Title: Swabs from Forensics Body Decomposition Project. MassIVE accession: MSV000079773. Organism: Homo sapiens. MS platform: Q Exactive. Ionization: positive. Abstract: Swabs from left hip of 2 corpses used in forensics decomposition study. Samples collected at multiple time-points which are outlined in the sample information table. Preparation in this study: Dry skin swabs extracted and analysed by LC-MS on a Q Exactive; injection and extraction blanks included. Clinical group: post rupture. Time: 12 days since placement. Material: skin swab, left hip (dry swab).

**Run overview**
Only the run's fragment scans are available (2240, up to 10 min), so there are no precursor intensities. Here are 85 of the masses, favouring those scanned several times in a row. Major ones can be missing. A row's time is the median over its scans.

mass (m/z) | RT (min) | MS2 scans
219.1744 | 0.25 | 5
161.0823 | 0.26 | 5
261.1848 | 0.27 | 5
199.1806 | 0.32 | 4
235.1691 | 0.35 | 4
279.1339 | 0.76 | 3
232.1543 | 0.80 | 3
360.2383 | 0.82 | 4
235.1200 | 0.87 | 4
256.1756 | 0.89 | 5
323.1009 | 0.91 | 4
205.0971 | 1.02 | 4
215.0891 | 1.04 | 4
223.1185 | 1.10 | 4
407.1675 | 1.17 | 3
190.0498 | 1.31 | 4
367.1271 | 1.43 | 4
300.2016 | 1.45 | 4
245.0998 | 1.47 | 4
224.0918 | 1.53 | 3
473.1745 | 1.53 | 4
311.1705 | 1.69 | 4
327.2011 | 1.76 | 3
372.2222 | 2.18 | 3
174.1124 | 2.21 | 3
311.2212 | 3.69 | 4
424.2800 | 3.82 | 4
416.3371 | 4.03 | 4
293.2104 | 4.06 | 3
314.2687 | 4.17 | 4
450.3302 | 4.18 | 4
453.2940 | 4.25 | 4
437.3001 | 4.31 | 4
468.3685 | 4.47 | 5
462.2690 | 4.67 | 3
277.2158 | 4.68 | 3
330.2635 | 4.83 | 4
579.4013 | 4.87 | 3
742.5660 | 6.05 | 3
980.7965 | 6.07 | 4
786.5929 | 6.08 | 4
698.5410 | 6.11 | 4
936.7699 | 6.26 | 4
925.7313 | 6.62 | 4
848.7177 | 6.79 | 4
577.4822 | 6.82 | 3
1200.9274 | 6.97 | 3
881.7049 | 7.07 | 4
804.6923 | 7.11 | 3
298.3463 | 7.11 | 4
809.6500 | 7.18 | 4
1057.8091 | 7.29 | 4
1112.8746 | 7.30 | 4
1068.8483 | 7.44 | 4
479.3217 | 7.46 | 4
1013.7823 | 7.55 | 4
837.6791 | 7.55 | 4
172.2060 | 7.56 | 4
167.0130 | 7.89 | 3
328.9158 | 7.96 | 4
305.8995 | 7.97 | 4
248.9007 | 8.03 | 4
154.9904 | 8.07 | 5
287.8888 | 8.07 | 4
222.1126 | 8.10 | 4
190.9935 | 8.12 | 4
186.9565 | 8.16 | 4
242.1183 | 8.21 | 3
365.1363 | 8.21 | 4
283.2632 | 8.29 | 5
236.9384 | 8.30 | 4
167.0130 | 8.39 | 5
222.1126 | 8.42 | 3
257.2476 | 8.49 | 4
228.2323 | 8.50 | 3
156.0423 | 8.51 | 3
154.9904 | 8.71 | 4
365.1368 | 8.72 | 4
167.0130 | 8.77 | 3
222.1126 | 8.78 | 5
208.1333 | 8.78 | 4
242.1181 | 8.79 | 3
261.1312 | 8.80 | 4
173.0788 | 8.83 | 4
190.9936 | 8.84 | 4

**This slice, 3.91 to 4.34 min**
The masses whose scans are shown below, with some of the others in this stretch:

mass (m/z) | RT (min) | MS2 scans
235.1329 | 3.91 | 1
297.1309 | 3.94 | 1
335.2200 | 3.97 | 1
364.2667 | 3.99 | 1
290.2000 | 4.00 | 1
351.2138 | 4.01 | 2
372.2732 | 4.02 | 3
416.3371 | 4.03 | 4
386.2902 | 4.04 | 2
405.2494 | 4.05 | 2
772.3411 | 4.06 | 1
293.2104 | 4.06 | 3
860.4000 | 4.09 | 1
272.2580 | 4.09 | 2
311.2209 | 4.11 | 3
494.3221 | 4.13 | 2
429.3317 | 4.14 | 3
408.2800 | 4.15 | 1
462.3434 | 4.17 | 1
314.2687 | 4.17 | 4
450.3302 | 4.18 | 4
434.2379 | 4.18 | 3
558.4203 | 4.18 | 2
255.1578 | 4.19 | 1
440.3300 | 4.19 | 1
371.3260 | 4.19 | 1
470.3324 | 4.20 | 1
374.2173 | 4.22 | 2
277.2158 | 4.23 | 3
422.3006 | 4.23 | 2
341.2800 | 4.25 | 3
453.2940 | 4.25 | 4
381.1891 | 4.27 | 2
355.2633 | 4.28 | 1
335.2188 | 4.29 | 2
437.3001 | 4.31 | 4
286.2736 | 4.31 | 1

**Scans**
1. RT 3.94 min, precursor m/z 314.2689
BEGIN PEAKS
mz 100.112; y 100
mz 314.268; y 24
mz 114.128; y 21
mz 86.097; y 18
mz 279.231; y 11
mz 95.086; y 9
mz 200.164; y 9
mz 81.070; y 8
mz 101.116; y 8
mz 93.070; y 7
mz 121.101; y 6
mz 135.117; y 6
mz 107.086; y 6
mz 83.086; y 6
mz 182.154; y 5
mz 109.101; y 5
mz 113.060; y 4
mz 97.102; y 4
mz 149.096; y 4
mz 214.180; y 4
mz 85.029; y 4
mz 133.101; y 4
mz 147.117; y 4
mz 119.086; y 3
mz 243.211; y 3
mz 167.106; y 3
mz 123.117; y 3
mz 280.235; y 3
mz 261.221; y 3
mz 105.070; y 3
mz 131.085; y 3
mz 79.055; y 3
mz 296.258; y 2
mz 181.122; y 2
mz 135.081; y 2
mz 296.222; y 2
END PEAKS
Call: Composition C18H36NO3+; not identified further.
Peak formulas, by exact mass: 314.268 precursor | 279.231 C18H31O2+ | 214.180 C12H24NO2+ | 200.164 C11H22NO2+ | 182.154 C11H20NO+ | 149.096 C10H13O+ | 135.117 C10H15+ | 121.101 C9H13+ | 113.060 C6H9O2+ | 109.101 C8H13+ | 107.086 C8H11+ | 97.102 C7H13+ | 95.086 C7H11+ | 93.070 C7H9+ | 85.029 C4H5O2+ | 83.086 C6H11+ | 81.070 C6H9+

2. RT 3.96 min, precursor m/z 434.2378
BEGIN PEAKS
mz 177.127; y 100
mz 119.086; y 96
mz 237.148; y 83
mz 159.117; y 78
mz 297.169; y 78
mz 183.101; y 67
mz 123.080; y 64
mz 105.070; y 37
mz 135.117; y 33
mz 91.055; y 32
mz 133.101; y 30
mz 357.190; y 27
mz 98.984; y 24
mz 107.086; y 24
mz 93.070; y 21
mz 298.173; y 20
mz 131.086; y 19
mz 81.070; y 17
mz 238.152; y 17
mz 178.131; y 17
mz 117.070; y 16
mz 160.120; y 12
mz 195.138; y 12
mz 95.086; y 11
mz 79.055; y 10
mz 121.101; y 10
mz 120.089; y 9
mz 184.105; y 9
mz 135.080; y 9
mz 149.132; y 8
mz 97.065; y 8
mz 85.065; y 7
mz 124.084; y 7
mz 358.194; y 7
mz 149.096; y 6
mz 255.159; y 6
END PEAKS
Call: Ion C20H36NO9+, likely [M+NH4]+ of C20H32O9; structure open. Class: Carboxylic acids and derivatives.
Peak formulas, by exact mass: 357.190 C18H29O7+ | 297.169 C16H25O5+ | 255.159 C14H23O4+ | 237.148 C14H21O3+ | 195.138 C12H19O2+ | 183.101 C10H15O3+ | 177.127 C12H17O+ | 159.117 C12H15+ | 149.132 C11H17+ | 149.096 C10H13O+ | 135.117 C10H15+ | 135.080 C9H11O+ | 131.086 C10H11+ | 123.080 C8H11O+ | 121.101 C9H13+ | 119.086 C9H11+ | 117.070 C9H9+ | 107.086 C8H11+ | 105.070 C8H9+ | 97.065 C6H9O+ | 95.086 C7H11+ | 93.070 C7H9+ | 91.055 C7H7+ | 85.065 C5H9O+ | 81.070 C6H9+ | 79.055 C6H7+

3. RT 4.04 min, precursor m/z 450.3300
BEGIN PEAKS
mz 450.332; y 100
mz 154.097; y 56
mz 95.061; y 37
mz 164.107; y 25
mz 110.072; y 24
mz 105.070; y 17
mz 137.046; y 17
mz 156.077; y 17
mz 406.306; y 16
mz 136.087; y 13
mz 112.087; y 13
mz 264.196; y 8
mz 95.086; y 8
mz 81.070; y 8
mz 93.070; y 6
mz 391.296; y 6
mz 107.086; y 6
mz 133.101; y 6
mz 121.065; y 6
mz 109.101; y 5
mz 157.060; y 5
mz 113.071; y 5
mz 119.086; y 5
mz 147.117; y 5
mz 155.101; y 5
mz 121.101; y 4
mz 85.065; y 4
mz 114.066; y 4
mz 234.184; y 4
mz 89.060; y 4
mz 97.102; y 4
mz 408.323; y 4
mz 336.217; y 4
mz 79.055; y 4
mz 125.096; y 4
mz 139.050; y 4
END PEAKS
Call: Best ion formula, uncertain: C25H44N3O4+.
Peak formulas, by exact mass: 450.332 precursor | 408.323 C23H42N3O3+ | 406.306 C23H40N3O3+ | 391.296 C23H39N2O3+ | 336.217 C19H30NO4+ | 264.196 C16H26NO2+ | 234.184 C15H24NO+ | 164.107 C10H14NO+ | 157.060 C6H9N2O3+ | 156.077 C6H10N3O2+ | 154.097 C7H12N3O+ | 147.117 C11H15+ | 136.087 C7H10N3+ | 125.096 C8H13O+ | 121.101 C9H13+ | 121.065 C8H9O+ | 119.086 C9H11+ | 114.066 C4H8N3O+ | 113.071 C5H9N2O+ | 112.087 C5H10N3+ | 110.072 C5H8N3+ | 109.101 C8H13+ | 107.086 C8H11+ | 105.070 C8H9+ | 97.102 C7H13+ | 95.086 C7H11+ | 95.061 C5H7N2+ | 93.070 C7H9+ | 85.065 C5H9O+ | 81.070 C6H9+ | 79.055 C6H7+

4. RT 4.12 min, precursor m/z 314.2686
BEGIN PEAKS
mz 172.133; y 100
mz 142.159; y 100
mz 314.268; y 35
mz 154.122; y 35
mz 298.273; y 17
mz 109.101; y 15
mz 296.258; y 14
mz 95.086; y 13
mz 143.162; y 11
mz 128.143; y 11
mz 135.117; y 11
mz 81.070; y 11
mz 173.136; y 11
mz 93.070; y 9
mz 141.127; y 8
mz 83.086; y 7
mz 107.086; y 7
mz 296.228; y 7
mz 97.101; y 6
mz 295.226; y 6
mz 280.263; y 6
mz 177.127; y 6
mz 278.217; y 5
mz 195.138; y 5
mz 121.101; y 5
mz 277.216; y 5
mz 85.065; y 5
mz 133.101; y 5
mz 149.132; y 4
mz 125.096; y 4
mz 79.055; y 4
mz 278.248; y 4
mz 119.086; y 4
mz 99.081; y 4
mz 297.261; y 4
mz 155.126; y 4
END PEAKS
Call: Composition C18H36NO3+; not identified further.
Peak formulas, by exact mass: 314.268 precursor | 296.258 C18H34NO2+ | 172.133 C9H18NO2+ | 154.122 C9H16NO+ | 149.132 C11H17+ | 142.159 C9H20N+ | 141.127 C9H17O+ | 135.117 C10H15+ | 128.143 C8H18N+ | 125.096 C8H13O+ | 121.101 C9H13+ | 109.101 C8H13+ | 107.086 C8H11+ | 97.101 C7H13+ | 95.086 C7H11+ | 93.070 C7H9+ | 85.065 C5H9O+ | 83.086 C6H11+ | 81.070 C6H9+ | 79.055 C6H7+

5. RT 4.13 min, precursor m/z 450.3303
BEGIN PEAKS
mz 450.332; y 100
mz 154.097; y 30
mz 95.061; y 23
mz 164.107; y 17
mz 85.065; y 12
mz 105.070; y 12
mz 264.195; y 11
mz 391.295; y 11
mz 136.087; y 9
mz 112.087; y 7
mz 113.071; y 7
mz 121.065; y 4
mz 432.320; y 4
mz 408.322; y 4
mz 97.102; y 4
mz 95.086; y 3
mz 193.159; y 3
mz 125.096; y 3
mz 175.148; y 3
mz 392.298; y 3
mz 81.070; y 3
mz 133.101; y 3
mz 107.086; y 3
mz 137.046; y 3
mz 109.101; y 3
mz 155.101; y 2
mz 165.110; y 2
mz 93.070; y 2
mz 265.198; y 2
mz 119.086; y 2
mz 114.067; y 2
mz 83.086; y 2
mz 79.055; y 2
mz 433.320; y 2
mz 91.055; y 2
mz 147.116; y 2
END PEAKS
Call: Best ion formula, uncertain: C25H44N3O4+.
Peak formulas, by exact mass: 450.332 precursor | 432.320 C25H42N3O3+ | 408.322 C23H42N3O3+ | 391.295 C23H39N2O3+ | 264.195 C16H26NO2+ | 193.159 C13H21O+ | 175.148 C13H19+ | 164.107 C10H14NO+ | 154.097 C7H12N3O+ | 147.116 C11H15+ | 136.087 C7H10N3+ | 125.096 C8H13O+ | 121.065 C8H9O+ | 119.086 C9H11+ | 114.067 C4H8N3O+ | 113.071 C5H9N2O+ | 112.087 C5H10N3+ | 109.101 C8H13+ | 107.086 C8H11+ | 105.070 C8H9+ | 97.102 C7H13+ | 95.086 C7H11+ | 95.061 C5H7N2+ | 93.070 C7H9+ | 91.055 C7H7+ | 85.065 C5H9O+ | 83.086 C6H11+ | 81.070 C6H9+ | 79.055 C6H7+

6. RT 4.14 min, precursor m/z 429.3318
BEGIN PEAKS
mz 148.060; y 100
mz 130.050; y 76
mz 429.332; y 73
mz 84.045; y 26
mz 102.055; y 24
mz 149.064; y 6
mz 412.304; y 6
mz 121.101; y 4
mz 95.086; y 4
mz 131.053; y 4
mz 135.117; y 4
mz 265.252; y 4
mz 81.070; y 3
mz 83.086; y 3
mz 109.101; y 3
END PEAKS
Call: Tentatively the lipid FA 18:1 amide of glutamic acid (C23H41NO5, [M+NH4]+).
Peak formulas, by exact mass: 429.332 precursor | 412.304 C23H42NO5+ | 148.060 C5H10NO4+ | 130.050 C5H8NO3+ | 121.101 C9H13+ | 102.055 C4H8NO2+ | 95.086 C7H11+ | 84.045 C4H6NO+

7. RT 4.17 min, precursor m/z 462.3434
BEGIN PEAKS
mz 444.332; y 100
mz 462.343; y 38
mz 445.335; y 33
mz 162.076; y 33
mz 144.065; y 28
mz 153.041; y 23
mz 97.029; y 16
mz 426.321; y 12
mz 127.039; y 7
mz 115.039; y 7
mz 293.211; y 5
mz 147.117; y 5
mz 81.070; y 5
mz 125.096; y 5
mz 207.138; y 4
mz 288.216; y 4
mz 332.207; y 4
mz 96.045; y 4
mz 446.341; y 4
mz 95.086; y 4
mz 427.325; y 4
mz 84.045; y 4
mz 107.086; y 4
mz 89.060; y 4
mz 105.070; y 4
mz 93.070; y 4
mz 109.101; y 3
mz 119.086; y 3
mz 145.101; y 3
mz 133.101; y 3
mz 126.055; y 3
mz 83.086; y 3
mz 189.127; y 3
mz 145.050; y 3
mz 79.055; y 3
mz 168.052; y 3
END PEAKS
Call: Ion C24H48NO7+, likely [M+H]+ of C24H47NO7; structure open.
Peak formulas, by exact mass: 462.343 precursor | 444.332 C24H46NO6+ | 426.321 C24H44NO5+ | 332.207 C16H30NO6+ | 288.216 C15H30NO4+ | 207.138 C13H19O2+ | 162.076 C6H12NO4+ | 153.041 C4H9O6+ | 147.117 C11H15+ | 144.065 C6H10NO3+ | 127.039 C6H7O3+ | 125.096 C8H13O+ | 115.039 C5H7O3+ | 97.029 C5H5O2+ | 96.045 C5H6NO+ | 81.070 C6H9+

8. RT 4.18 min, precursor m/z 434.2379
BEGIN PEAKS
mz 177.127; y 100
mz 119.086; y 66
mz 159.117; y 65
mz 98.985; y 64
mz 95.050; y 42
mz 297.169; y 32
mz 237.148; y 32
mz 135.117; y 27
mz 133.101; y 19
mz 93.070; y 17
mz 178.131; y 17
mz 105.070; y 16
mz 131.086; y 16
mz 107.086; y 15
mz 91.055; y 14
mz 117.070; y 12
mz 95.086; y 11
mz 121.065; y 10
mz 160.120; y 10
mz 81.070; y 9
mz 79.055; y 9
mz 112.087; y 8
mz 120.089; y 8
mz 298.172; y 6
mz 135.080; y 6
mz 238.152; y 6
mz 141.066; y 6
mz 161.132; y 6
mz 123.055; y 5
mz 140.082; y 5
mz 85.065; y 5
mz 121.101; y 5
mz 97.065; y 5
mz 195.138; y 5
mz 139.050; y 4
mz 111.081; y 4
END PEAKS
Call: Ion C20H36NO9+, likely [M+NH4]+ of C20H32O9; structure open. Class: Carboxylic acids and derivatives.
Peak formulas, by exact mass: 297.169 C16H25O5+ | 237.148 C14H21O3+ | 195.138 C12H19O2+ | 177.127 C12H17O+ | 161.132 C12H17+ | 159.117 C12H15+ | 135.117 C10H15+ | 135.080 C9H11O+ | 131.086 C10H11+ | 121.101 C9H13+ | 121.065 C8H9O+ | 119.086 C9H11+ | 117.070 C9H9+ | 111.081 C7H11O+ | 107.086 C8H11+ | 105.070 C8H9+ | 97.065 C6H9O+ | 95.086 C7H11+ | 95.050 C6H7O+ | 93.070 C7H9+ | 91.055 C7H7+ | 85.065 C5H9O+ | 81.070 C6H9+ | 79.055 C6H7+

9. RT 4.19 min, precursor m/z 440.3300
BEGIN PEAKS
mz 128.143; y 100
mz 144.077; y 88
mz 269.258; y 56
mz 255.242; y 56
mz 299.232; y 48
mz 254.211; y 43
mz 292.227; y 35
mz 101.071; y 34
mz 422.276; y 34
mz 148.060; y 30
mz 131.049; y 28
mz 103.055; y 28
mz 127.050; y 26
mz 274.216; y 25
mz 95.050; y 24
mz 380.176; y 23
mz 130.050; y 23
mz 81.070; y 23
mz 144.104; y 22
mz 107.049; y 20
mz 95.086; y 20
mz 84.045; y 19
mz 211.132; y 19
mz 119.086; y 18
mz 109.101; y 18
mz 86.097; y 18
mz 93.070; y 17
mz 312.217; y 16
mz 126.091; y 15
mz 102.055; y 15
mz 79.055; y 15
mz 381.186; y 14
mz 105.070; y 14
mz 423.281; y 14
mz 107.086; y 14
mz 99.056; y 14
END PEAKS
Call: Fragments with one fitting formula: 144.077 C5H10N3O2+, 130.050 C5H8NO3+, 128.143 C8H18N+, 127.050 C5H7N2O2+, 119.086 C9H11+, 109.101 C8H13+, 107.086 C8H11+, 105.070 C8H9+, 103.055 C8H7+, 102.055 C4H8NO2+, 101.071 C4H9N2O+, 99.056 C4H7N2O+, 95.086 C7H11+, 95.050 C6H7O+, 93.070 C7H9+, 86.097 C5H12N+, 84.045 C4H6NO+, 81.070 C6H9+, 79.055 C6H7+. Commonly read as 86.097 (leucine or isoleucine immonium), 84.045 (glutamate or glutamine fragment), though other structures fit.

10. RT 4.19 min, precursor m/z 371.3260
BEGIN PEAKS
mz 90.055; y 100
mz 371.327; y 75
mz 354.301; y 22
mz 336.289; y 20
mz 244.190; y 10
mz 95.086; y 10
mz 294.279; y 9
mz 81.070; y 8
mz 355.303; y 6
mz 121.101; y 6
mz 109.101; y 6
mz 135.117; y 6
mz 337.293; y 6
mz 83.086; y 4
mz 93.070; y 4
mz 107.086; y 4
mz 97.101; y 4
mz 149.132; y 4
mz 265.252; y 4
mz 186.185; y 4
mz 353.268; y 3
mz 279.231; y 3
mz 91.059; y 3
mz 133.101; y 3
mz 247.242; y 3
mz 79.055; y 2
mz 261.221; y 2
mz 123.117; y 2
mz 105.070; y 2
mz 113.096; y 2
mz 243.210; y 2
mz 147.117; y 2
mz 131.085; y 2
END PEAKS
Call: Composition C21H43N2O3+; not identified further. Class: Carboxylic acids and derivatives.
Peak formulas, by exact mass: 371.327 precursor | 354.301 C21H40NO3+ | 336.289 C21H38NO2+ | 294.279 C19H36NO+ | 244.190 C13H26NO3+ | 135.117 C10H15+ | 121.101 C9H13+ | 109.101 C8H13+ | 95.086 C7H11+ | 93.070 C7H9+ | 90.055 C3H8NO2+ | 83.086 C6H11+ | 81.070 C6H9+

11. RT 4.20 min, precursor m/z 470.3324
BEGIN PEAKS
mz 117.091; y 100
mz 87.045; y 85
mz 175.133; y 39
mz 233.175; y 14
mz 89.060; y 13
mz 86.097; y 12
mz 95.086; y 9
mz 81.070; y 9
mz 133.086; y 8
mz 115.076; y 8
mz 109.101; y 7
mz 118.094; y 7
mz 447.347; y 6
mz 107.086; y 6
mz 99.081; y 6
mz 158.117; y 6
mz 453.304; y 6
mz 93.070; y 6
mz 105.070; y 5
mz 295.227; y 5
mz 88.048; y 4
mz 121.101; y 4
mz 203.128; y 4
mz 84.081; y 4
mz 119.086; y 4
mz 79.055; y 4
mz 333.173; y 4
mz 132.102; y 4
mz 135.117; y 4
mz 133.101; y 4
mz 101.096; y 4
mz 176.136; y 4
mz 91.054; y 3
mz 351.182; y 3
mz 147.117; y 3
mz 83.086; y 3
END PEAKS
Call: Ion C22H48NO9+, likely [M+NH4]+ of C22H44O9; structure open. Class: Organooxygen compounds.
Peak formulas, by exact mass: 453.304 C22H45O9+ | 233.175 C12H25O4+ | 203.128 C10H19O4+ | 175.133 C9H19O3+ | 158.117 C8H16NO2+ | 121.101 C9H13+ | 119.086 C9H11+ | 117.091 C6H13O2+ | 115.076 C6H11O2+ | 109.101 C8H13+ | 107.086 C8H11+ | 105.070 C8H9+ | 99.081 C6H11O+ | 95.086 C7H11+ | 93.070 C7H9+ | 89.060 C4H9O2+ | 87.045 C4H7O2+ | 81.070 C6H9+ | 79.055 C6H7+

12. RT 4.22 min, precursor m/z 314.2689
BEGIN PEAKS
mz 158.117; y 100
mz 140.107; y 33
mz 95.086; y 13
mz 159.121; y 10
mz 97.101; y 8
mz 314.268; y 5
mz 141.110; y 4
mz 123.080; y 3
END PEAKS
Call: Composition C18H36NO3+; not identified further.
Peak formulas, by exact mass: 314.268 precursor | 158.117 C8H16NO2+ | 140.107 C8H14NO+ | 97.101 C7H13+ | 95.086 C7H11+

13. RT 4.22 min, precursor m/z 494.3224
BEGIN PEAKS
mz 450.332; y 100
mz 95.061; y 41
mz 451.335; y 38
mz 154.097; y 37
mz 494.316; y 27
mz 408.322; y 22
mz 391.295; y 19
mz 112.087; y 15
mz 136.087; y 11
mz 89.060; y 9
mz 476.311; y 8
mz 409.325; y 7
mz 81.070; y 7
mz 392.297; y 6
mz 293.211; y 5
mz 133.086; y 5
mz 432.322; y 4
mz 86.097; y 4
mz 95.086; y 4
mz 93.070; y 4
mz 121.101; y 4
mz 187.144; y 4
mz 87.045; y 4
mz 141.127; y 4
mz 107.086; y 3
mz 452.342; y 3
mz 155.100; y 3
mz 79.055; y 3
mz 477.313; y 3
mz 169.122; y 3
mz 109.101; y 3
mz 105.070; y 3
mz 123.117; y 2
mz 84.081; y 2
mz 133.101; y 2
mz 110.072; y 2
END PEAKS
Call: Best ion formula, uncertain: C26H44N3O6+. Another ion of the same compound would help confirm this.
Peak formulas, by exact mass: 476.311 C26H42N3O5+ | 450.332 C25H44N3O4+ | 432.322 C25H42N3O3+ | 408.322 C23H42N3O3+ | 391.295 C23H39N2O3+ | 293.211 C18H29O3+ | 154.097 C7H12N3O+ | 136.087 C7H10N3+ | 121.101 C9H13+ | 112.087 C5H10N3+ | 95.086 C7H11+ | 95.061 C5H7N2+ | 93.070 C7H9+ | 86.097 C5H12N+ | 81.070 C6H9+

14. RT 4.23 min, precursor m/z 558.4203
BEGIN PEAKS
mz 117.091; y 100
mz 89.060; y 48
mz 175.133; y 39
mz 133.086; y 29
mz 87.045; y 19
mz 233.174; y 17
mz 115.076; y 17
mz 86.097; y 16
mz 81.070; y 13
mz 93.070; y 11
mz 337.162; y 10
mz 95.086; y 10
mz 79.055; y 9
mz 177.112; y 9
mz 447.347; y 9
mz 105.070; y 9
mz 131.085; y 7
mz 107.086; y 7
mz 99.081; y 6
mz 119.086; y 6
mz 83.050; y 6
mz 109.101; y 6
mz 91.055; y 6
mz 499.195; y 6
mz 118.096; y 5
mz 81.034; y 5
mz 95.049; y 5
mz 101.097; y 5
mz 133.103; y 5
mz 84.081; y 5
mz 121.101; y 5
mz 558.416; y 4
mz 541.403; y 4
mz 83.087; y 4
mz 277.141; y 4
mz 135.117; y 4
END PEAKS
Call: Ion C27H60NO10+, likely [M+NH4]+ of C27H56O10; structure open. Class: Organooxygen compounds.
Peak formulas, by exact mass: 558.416 precursor | 233.174 C12H25O4+ | 177.112 C8H17O4+ | 175.133 C9H19O3+ | 135.117 C10H15+ | 131.085 C10H11+ | 121.101 C9H13+ | 119.086 C9H11+ | 117.091 C6H13O2+ | 115.076 C6H11O2+ | 109.101 C8H13+ | 107.086 C8H11+ | 105.070 C8H9+ | 99.081 C6H11O+ | 95.086 C7H11+ | 95.049 C6H7O+ | 93.070 C7H9+ | 91.055 C7H7+ | 89.060 C4H9O2+ | 87.045 C4H7O2+ | 83.050 C5H7O+ | 81.070 C6H9+ | 81.034 C5H5O+ | 79.055 C6H7+

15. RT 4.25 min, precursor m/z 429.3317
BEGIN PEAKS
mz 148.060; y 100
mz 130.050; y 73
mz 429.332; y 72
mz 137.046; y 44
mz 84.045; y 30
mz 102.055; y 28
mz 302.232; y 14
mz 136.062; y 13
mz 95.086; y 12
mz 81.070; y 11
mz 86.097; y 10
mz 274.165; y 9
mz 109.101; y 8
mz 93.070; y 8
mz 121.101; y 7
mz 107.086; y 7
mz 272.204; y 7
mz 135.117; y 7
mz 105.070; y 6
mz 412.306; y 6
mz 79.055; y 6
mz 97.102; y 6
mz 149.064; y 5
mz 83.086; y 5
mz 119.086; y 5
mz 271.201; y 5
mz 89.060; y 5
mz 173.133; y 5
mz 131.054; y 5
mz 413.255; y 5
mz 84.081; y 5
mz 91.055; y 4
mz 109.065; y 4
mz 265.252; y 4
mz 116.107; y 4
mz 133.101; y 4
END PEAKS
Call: Tentatively the lipid FA 18:1 amide of glutamic acid (C23H41NO5, [M+NH4]+).
Peak formulas, by exact mass: 429.332 precursor | 412.306 C23H42NO5+ | 302.232 C16H32NO4+ | 274.165 C13H24NO5+ | 271.201 C14H27N2O3+ | 173.133 C13H17+ | 148.060 C5H10NO4+ | 135.117 C10H15+ | 130.050 C5H8NO3+ | 121.101 C9H13+ | 119.086 C9H11+ | 109.101 C8H13+ | 107.086 C8H11+ | 105.070 C8H9+ | 102.055 C4H8NO2+ | 97.102 C7H13+ | 95.086 C7H11+ | 93.070 C7H9+ | 91.055 C7H7+ | 86.097 C5H12N+ | 84.081 C5H10N+ | 84.045 C4H6NO+ | 83.086 C6H11+ | 81.070 C6H9+ | 79.055 C6H7+

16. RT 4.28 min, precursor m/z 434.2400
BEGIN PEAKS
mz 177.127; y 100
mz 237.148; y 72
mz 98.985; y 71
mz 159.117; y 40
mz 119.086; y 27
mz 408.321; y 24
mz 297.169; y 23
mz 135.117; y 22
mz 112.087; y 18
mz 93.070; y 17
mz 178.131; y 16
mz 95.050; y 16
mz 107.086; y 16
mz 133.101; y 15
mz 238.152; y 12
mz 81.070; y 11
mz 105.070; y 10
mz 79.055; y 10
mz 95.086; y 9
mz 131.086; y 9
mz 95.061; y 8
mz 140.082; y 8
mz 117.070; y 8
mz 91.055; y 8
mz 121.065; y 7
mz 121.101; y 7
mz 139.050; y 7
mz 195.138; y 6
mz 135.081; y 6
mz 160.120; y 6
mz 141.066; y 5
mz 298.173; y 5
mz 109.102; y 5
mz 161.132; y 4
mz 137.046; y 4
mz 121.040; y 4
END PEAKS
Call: Ion C20H36NO9+, likely [M+NH4]+ of C20H32O9; structure open.
Peak formulas, by exact mass: 297.169 C16H25O5+ | 237.148 C14H21O3+ | 195.138 C12H19O2+ | 177.127 C12H17O+ | 161.132 C12H17+ | 159.117 C12H15+ | 137.046 C4H9O5+ | 135.117 C10H15+ | 135.081 C9H11O+ | 131.086 C10H11+ | 121.101 C9H13+ | 121.065 C8H9O+ | 119.086 C9H11+ | 117.070 C9H9+ | 109.102 C8H13+ | 107.086 C8H11+ | 105.070 C8H9+ | 95.086 C7H11+ | 95.050 C6H7O+ | 93.070 C7H9+ | 91.055 C7H7+ | 81.070 C6H9+ | 79.055 C6H7+

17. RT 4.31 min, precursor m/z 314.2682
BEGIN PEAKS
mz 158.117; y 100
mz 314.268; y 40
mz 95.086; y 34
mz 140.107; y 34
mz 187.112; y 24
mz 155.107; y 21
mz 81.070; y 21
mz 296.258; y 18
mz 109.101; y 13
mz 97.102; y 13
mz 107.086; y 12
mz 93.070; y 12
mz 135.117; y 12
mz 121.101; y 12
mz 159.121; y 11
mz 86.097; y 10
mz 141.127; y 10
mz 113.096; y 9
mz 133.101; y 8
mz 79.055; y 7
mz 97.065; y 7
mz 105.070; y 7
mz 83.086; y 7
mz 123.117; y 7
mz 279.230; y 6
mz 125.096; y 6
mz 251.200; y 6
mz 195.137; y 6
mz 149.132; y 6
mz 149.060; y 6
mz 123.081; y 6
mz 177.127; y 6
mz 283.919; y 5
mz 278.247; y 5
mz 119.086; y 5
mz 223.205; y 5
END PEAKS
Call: Ion C18H36NO3+, likely [M+H]+ of C18H35NO3; structure open.
Peak formulas, by exact mass: 314.268 precursor | 296.258 C18H34NO2+ | 278.247 C18H32NO+ | 251.200 C16H27O2+ | 223.205 C15H27O+ | 158.117 C8H16NO2+ | 155.107 C9H15O2+ | 149.132 C11H17+ | 141.127 C9H17O+ | 140.107 C8H14NO+ | 135.117 C10H15+ | 125.096 C8H13O+ | 123.117 C9H15+ | 123.081 C8H11O+ | 121.101 C9H13+ | 119.086 C9H11+ | 113.096 C7H13O+ | 109.101 C8H13+ | 107.086 C8H11+ | 105.070 C8H9+ | 97.102 C7H13+ | 97.065 C6H9O+ | 95.086 C7H11+ | 93.070 C7H9+ | 86.097 C5H12N+ | 83.086 C6H11+ | 81.070 C6H9+ | 79.055 C6H7+

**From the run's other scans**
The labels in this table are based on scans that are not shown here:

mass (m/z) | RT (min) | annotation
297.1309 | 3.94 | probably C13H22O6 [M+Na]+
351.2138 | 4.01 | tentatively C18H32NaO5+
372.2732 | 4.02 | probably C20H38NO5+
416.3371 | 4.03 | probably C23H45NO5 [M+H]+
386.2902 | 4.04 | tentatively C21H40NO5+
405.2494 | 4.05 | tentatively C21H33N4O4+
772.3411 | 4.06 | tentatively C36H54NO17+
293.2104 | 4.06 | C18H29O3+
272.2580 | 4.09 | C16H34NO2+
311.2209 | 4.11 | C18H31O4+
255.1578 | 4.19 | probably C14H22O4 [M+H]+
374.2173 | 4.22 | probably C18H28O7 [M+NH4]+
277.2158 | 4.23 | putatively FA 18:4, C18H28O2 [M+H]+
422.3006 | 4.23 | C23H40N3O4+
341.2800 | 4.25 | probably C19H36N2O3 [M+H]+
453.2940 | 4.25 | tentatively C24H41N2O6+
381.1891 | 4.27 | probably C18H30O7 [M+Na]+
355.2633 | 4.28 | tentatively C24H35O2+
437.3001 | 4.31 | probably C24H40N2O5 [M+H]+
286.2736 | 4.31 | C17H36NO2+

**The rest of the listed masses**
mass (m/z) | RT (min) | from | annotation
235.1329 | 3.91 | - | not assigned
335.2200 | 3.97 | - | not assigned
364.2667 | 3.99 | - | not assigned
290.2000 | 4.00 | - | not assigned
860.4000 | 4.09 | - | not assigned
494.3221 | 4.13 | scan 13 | tentatively C26H44N3O6+
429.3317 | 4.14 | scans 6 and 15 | tentatively FA 18:1 amide of glutamic acid, C23H41NO5 [M+NH4]+
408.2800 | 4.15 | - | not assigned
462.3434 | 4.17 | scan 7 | probably C24H47NO7 [M+H]+
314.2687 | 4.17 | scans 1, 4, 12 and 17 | probably C18H35NO3 [M+H]+
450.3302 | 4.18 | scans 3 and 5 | tentatively C25H44N3O4+
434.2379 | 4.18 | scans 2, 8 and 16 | probably C20H32O9 [M+NH4]+
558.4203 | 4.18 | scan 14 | probably C27H56O10 [M+NH4]+
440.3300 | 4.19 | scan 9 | not assigned
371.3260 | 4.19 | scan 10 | C21H43N2O3+
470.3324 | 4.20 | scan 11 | probably C22H44O9 [M+NH4]+
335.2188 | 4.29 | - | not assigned